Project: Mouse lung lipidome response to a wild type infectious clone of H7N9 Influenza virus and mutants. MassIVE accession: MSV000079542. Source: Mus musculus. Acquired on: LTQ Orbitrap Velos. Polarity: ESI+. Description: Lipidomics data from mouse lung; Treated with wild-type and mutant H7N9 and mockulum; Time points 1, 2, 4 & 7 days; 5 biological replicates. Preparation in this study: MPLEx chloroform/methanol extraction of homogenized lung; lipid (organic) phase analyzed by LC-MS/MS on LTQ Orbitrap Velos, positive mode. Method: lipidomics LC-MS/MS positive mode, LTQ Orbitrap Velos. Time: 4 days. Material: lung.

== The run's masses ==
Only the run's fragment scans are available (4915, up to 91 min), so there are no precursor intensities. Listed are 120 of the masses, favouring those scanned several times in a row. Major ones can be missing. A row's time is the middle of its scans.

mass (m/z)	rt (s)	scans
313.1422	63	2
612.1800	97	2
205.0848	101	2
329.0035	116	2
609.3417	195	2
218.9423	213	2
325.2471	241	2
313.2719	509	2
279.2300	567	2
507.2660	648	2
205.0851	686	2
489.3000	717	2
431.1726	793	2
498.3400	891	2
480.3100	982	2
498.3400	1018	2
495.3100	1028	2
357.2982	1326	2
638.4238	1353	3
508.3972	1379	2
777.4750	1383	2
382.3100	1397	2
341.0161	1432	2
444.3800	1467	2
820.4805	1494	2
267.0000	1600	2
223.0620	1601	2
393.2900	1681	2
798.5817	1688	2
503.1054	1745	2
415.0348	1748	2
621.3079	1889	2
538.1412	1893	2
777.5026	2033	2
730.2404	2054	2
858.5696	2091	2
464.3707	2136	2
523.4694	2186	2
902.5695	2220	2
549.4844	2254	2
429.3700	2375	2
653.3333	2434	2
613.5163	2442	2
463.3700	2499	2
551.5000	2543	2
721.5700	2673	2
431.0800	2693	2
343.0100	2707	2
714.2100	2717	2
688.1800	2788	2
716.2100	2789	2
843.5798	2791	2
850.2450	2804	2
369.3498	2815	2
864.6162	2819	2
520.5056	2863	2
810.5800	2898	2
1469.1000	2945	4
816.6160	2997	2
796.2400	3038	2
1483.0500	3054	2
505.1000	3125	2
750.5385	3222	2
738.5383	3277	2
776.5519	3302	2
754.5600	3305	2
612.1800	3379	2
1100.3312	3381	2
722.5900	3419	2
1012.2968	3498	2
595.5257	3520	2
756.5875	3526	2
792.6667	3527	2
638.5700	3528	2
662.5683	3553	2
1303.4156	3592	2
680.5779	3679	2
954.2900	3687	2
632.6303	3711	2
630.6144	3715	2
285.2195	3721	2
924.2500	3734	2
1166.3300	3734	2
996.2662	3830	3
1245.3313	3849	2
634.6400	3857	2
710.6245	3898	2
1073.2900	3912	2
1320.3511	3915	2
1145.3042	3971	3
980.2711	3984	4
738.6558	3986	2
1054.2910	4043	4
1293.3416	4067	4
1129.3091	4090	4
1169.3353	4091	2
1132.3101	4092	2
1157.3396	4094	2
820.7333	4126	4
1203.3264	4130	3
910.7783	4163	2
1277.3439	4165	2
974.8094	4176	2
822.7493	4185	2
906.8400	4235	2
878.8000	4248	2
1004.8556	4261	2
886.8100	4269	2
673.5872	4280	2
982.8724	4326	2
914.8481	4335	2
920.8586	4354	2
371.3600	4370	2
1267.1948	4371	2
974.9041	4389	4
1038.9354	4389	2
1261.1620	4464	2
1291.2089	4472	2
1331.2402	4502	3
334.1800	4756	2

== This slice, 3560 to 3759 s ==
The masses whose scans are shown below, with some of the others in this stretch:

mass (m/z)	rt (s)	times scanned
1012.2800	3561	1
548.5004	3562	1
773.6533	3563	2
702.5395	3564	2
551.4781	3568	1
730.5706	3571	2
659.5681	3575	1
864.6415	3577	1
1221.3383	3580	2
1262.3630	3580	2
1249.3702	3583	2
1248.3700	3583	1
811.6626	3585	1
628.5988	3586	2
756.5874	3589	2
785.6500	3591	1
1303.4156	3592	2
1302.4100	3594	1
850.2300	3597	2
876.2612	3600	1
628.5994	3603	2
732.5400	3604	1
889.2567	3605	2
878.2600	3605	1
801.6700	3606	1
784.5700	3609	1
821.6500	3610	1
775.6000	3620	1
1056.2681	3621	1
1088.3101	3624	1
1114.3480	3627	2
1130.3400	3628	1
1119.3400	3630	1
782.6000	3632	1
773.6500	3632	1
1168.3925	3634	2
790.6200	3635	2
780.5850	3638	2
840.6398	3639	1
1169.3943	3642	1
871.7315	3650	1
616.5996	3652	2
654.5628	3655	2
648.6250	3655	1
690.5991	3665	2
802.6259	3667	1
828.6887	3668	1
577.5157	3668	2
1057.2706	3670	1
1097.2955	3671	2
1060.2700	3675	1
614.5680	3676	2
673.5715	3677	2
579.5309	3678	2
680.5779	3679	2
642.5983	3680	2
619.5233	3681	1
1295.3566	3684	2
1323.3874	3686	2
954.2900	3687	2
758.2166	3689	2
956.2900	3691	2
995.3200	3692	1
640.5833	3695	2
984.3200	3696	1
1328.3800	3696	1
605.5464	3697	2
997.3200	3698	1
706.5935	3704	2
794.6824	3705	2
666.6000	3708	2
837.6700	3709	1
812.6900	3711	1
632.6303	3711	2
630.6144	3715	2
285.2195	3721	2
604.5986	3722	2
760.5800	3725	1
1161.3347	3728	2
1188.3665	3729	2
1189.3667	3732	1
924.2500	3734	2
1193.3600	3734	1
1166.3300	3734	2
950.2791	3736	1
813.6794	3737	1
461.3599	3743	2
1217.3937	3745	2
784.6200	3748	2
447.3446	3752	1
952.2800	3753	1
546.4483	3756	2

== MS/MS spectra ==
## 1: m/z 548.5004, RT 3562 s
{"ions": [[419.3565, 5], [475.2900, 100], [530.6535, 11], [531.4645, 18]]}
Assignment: Composition C35H66NO3+; not identified further. A better scan would help confirm this. Much of the strong signal is not assigned to this ion.

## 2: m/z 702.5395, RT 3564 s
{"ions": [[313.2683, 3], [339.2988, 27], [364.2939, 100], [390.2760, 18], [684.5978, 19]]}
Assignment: Ion formula probably C39H77NO7P+. Likely class: Glycerophospholipids. A better scan would help confirm this.
Peaks: 364.2939 = C23H40O3+• | 390.2760 = C20H41NO4P+

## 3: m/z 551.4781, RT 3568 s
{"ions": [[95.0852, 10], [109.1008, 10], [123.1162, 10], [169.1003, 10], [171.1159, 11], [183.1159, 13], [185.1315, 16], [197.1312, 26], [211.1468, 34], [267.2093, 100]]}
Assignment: Ion formula probably C38H63O2+.
Candidates for C38H62O2 [M+H]+, with the chance of each: CCCCCCCCCCCCCCCCCC(=O)OCC=C(C)C=CC=C(C)C=CC1=C(C)C=CCC1(C)C (in silico) 18% | other 82%
Peaks: 95.0852 = C7H11+ | 109.1008 = C8H13+ | 123.1162 = C9H15+ | 169.1003 = C13H13+ | 171.1159 = C13H15+ | 183.1159 = C14H15+ | 185.1315 = C14H17+ | 197.1312 = C15H17+ | 211.1468 = C16H19+ | 267.2093 = C20H27+

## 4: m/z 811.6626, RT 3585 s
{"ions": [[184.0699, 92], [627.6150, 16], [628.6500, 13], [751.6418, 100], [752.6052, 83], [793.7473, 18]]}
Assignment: Likely the lipid SM 42:3;O2 (C47H91N2O6P, [M+H]+).
Peaks: 751.6418 = C45H88N2O4P+ | 752.6052 = C45H85O6P+•

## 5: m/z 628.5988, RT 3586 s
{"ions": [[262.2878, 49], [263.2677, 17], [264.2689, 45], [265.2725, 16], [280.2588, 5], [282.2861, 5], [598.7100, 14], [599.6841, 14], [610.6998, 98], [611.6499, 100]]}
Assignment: Lipid: Cer 18:1;O2/24:2 (C42H79NO3, [M+H-H2O]+). Double-bond positions are not determined.

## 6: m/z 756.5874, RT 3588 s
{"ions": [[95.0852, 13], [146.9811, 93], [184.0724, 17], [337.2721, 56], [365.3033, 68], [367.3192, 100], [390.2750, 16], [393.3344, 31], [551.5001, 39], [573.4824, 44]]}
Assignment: Ion formula probably C43H83NO7P+.
Peaks: 95.0852 = C7H11+ | 184.0724 = C5H15NO4P+ | 337.2721 = C21H37O3+ | 365.3033 = C23H41O3+ | 367.3192 = C23H43O3+ | 390.2750 = C20H41NO4P+ | 393.3344 = C25H45O3+ | 551.5001 = C35H67O4+ | 573.4824 = C37H65O4+

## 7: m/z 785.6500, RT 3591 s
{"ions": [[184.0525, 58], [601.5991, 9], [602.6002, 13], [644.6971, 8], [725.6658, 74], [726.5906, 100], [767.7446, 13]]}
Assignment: Likely the lipid SM 40:2;O2 (C45H89N2O6P, [M+H]+). A better scan would help confirm this.

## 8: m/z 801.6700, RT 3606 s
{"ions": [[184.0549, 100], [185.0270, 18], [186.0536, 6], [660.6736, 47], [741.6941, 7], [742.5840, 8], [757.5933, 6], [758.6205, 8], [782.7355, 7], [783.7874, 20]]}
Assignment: Ion formula probably C46H92N2O6P+. What was isolated is the M+2 isotope of that ion.

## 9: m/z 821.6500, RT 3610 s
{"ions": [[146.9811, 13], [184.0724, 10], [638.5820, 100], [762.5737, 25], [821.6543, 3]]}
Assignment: Likely formula C46H91N2O6P ([M+Na]+, ion C46H91N2NaO6P+). Likely class: Sphingolipids.
Peaks: 146.9811 = C2H5NaO4P+ | 762.5737 = C43H82NNaO6P+ | 821.6543 = C46H91N2NaO6P+ precursor

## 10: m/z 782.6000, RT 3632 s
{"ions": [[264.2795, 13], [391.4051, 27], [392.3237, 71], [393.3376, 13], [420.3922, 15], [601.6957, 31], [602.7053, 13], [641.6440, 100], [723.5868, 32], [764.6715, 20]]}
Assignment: Ion formula probably C45H85NO7P+.
Peaks: 393.3376 = C28H43N+• | 723.5868 = C43H82NO5P+•

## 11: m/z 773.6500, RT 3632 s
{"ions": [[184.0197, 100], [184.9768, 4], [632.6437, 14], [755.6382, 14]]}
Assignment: Ion formula probably C44H90N2O6P+.

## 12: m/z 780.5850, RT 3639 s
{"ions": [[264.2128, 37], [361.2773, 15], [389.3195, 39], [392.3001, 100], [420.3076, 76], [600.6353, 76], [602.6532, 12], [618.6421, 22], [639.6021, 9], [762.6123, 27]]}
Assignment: Ion formula probably C45H83NO7P+.

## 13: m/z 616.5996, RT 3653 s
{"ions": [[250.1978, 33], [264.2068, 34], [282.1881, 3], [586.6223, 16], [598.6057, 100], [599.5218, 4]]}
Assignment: Composition C41H78NO2+; not identified further. A better scan would help confirm this. Much of the strong signal is not assigned to this ion.

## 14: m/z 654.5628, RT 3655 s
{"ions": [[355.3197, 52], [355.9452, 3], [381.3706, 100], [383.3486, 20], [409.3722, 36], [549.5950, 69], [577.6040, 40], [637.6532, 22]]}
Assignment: Ion formula probably C39H76NO6+.
Peaks: 355.3197 = C22H43O3+ | 381.3706 = C25H49O2+ | 383.3486 = C24H47O3+

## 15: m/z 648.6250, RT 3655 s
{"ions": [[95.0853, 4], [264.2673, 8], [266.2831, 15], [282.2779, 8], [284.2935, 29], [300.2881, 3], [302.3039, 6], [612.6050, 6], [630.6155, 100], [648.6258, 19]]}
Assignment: Likely formula C42H81NO3 ([M+H]+, ion C42H82NO3+).
Peaks: 264.2673 = C18H34N+ | 266.2831 = C18H36N+ | 282.2779 = C18H36NO+ | 284.2935 = C18H38NO+ | 302.3039 = C18H40NO2+ | 612.6050 = C42H78NO+ | 630.6155 = C42H80NO2+ | 648.6258 = C42H82NO3+ precursor

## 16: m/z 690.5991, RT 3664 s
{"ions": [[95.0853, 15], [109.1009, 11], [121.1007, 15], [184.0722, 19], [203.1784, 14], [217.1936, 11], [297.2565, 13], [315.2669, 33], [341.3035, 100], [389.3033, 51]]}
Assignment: [M+NH4]+ of DG 18:0_22:4, C43H76O5 (rule-based lipid annotation).
Peaks: 95.0853 = C7H11+ | 109.1009 = C8H13+ | 121.1007 = C9H13+ | 203.1784 = C15H23+ | 217.1936 = C16H25+ | 297.2565 = C22H33+ | 315.2669 = C22H35O+ | 341.3035 = C21H41O3+ | 389.3033 = C25H41O3+

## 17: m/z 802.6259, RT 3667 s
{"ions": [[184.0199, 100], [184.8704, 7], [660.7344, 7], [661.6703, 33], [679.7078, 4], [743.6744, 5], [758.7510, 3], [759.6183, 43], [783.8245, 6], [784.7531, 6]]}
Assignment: Ion formula probably C45H89NO8P+. A better scan would help confirm this.

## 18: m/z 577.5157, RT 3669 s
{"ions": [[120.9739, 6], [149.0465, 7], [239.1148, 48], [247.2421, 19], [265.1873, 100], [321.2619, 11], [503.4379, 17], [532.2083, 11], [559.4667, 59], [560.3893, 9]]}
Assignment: Composition C37H69O4+; not identified further. A better scan would help confirm this.

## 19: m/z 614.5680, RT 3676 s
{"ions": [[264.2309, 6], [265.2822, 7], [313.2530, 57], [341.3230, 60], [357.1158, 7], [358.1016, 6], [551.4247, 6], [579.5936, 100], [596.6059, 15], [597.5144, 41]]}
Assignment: Composition C37H76NO5+; not identified further. A better scan would help confirm this.

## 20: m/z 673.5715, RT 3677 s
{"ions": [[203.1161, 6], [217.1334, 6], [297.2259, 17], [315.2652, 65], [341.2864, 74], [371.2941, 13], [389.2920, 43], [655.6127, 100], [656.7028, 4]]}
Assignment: Composition C43H77O5+; not identified further. A better scan would help confirm this.

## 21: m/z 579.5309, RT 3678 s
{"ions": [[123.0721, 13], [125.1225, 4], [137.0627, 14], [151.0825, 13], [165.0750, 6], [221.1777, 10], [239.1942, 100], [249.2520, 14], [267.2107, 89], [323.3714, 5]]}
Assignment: Composition C37H71O4+; not identified further. A better scan would help confirm this.

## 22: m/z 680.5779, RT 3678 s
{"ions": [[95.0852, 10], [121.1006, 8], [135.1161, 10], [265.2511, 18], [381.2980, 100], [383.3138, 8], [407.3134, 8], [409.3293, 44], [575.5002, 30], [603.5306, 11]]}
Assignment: Likely formula C41H74O6 ([M+NH4]+, ion C41H78NO6+). Likely class: Glycerolipids.
Peaks: 95.0852 = C7H11+ | 121.1006 = C9H13+ | 135.1161 = C10H15+ | 265.2511 = C18H33O+ | 381.2980 = C23H41O4+ | 383.3138 = C23H43O4+ | 407.3134 = C25H43O4+ | 409.3293 = C25H45O4+ | 575.5002 = C37H67O4+ | 603.5306 = C39H71O4+

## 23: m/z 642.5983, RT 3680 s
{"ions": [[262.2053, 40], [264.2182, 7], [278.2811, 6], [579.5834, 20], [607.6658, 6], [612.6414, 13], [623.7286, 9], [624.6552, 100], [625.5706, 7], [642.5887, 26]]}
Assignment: Ion formula probably C39H80NO5+. A better scan would help confirm this. Much of the strong signal is not assigned to this ion.

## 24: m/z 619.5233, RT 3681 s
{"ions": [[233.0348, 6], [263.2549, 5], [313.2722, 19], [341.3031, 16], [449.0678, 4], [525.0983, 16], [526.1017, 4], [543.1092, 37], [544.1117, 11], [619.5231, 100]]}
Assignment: Composition C37H72NaO5+; not identified further.

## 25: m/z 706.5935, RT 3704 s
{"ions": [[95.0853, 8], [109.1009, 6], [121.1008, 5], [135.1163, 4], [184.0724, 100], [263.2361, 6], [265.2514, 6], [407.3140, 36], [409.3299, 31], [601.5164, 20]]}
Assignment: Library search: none. Formula: undetermined. By mass alone: 109.1009 C8H13+, 95.0853 C7H11+.

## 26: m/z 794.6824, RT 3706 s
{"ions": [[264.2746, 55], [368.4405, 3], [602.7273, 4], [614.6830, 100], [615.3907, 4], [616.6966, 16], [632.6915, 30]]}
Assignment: Ion formula probably C48H92NO7+.

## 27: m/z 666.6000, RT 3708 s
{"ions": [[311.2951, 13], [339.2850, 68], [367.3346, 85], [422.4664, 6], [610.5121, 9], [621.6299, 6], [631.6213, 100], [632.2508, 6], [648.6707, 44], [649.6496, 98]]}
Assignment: Ion formula probably C41H80NO5+. Much of the strong signal is not assigned to this ion.

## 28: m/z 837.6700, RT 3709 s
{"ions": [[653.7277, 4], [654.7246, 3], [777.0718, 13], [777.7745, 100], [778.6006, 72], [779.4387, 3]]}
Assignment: Ion formula probably C47H93N2NaO6P+. What was isolated is the M+2 isotope of that ion.

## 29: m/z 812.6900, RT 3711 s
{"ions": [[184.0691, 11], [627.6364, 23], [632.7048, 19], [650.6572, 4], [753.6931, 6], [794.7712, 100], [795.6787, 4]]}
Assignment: Ion formula probably C48H94NO8+. Much of the strong signal is not assigned to this ion.

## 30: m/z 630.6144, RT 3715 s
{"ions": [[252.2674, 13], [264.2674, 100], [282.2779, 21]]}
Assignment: Likely formula C42H81NO3 ([M+H-H2O]+, ion C42H80NO2+). Likely class: Sphingolipids.
Peaks: 252.2674 = C17H34N+ | 264.2674 = C18H34N+ | 282.2779 = C18H36NO+

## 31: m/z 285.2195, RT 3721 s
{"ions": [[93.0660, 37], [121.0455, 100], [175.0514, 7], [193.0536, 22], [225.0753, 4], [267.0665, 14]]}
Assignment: Composition C20H29O+; not identified further. A better scan would help confirm this. Much of the strong signal is not assigned to this ion.

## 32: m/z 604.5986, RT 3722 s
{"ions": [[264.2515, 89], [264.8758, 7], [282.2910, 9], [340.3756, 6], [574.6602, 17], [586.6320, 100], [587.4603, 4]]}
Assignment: Composition C40H78NO2+; not identified further. A better scan would help confirm this. Much of the strong signal is not assigned to this ion.

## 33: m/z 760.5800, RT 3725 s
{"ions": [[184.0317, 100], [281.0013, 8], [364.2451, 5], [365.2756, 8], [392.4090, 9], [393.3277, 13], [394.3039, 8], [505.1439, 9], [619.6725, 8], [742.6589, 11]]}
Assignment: Composition C42H83NO8P+; not identified further. A better scan would help confirm this.

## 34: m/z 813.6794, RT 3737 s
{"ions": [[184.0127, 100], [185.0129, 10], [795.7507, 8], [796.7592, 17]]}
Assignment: Likely the lipid SM 42:2;O2 (C47H93N2O6P, [M+H]+). This ion alone may not settle the call.

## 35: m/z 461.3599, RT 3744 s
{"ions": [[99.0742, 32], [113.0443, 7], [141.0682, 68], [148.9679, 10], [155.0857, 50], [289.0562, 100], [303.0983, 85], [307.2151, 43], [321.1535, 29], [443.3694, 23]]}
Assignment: Composition C29H49O4+; not identified further. A better scan would help confirm this. Much of the strong signal is not assigned to this ion.

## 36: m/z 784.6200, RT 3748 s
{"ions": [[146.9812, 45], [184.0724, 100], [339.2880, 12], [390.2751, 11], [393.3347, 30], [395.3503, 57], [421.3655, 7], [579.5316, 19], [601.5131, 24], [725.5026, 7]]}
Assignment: Composition C45H87NO7P+; not identified further. Likely class: Glycerophospholipids.
Peaks: 184.0724 = C5H15NO4P+ | 339.2880 = C21H39O3+ | 390.2751 = C20H41NO4P+ | 393.3347 = C25H45O3+ | 395.3503 = C25H47O3+ | 421.3655 = C27H49O3+ | 579.5316 = C37H71O4+

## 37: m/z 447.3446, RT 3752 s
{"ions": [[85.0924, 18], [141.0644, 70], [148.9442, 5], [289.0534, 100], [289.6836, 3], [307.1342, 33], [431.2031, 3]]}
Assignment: Ion formula probably C28H47O4+. A better scan would help confirm this. Much of the strong signal is not assigned to this ion.

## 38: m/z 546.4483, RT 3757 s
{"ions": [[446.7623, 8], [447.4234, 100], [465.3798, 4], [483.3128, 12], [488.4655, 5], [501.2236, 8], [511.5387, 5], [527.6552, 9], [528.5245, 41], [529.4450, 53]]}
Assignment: Ion formula probably C34H60NO4+. A better scan would help confirm this.

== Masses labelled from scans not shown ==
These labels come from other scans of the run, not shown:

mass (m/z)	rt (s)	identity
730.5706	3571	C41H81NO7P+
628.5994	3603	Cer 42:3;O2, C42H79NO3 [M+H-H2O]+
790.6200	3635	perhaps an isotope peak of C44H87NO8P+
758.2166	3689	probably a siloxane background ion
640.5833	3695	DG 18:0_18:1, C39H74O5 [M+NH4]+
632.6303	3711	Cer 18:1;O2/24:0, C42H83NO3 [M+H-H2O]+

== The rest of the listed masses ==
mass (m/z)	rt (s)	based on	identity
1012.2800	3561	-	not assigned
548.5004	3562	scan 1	probably C35H66NO3+ (the spectrum may be mixed)
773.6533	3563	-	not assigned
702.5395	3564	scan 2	tentatively C39H77NO7P+
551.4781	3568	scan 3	tentatively C38H63O2+
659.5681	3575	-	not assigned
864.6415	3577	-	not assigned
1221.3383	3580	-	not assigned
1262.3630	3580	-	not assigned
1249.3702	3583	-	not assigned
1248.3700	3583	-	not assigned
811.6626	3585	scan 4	likely SM 42:3;O2, C47H91N2O6P [M+H]+
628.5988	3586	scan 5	Cer 18:1;O2/24:2, C42H79NO3 [M+H-H2O]+
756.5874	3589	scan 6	tentatively C43H83NO7P+
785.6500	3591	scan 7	likely SM 40:2;O2, C45H89N2O6P [M+H]+
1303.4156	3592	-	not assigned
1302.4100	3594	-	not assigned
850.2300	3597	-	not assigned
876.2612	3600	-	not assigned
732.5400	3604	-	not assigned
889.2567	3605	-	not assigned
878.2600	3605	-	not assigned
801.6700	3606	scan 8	perhaps an isotope peak of C46H92N2O6P+
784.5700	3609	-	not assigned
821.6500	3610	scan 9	probably C46H91N2O6P [M+Na]+
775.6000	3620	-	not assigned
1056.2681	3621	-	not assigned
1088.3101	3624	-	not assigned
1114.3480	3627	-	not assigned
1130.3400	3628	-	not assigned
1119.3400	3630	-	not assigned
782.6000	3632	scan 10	tentatively C45H85NO7P+
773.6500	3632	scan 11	tentatively C44H90N2O6P+
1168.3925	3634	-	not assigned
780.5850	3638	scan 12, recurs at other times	tentatively C45H83NO7P+ (perhaps background, or a peak's tail)
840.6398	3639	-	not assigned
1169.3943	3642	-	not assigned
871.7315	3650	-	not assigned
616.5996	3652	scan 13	probably C41H78NO2+ (the spectrum may be mixed)
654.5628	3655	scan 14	tentatively C39H76NO6+
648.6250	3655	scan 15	probably C42H81NO3 [M+H]+
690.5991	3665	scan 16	DG 18:0_22:4, C43H76O5 [M+NH4]+
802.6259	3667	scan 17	tentatively C45H89NO8P+
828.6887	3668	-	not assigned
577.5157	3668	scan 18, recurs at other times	probably C37H69O4+ (perhaps background, or a peak's tail)
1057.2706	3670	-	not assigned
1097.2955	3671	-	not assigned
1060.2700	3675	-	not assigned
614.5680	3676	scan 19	probably C37H76NO5+
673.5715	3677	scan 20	probably C43H77O5+
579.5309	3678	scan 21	probably C37H71O4+
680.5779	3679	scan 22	probably C41H74O6 [M+NH4]+
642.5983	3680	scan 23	tentatively C39H80NO5+ (the spectrum may be mixed)
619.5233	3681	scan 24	probably C37H72NaO5+
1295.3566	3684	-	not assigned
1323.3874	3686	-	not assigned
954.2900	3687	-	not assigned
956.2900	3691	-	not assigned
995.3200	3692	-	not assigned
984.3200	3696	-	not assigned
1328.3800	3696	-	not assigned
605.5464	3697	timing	probably [M+H-H2O]+ of the molecule that gives 640.5833 (DG 18:0_18:1)
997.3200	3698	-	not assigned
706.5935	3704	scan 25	not assigned
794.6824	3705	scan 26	tentatively C48H92NO7+
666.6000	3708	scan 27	tentatively C41H80NO5+ (the spectrum may be mixed)
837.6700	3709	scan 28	perhaps an isotope peak of C47H93N2NaO6P+
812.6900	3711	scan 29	tentatively C48H94NO8+ (the spectrum may be mixed)
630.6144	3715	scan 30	probably C42H81NO3 [M+H-H2O]+
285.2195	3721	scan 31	probably C20H29O+ (the spectrum may be mixed)
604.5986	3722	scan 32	probably C40H78NO2+ (the spectrum may be mixed)
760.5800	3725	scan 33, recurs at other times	probably C42H83NO8P+ (perhaps background, or a peak's tail)
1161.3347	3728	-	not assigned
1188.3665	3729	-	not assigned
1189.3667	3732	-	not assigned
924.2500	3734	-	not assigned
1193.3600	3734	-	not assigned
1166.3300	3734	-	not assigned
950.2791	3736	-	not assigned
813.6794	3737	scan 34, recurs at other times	likely SM 42:2;O2, C47H93N2O6P [M+H]+ (perhaps background, or a peak's tail)
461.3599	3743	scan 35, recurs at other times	probably C29H49O4+ (the spectrum may be mixed) (perhaps background, or a peak's tail)
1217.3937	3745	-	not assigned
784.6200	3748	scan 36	C45H87NO7P+
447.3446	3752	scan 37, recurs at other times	tentatively C28H47O4+ (the spectrum may be mixed) (perhaps background, or a peak's tail)
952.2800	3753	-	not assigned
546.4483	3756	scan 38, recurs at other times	tentatively C34H60NO4+ (perhaps background, or a peak's tail)

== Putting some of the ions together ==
- At 3695 s, 2 masses probably come from one molecule, DG 18:0_18:1 (C39H74O5): 640.5833 [M+NH4]+ and 605.5464 [M+H-H2O]+.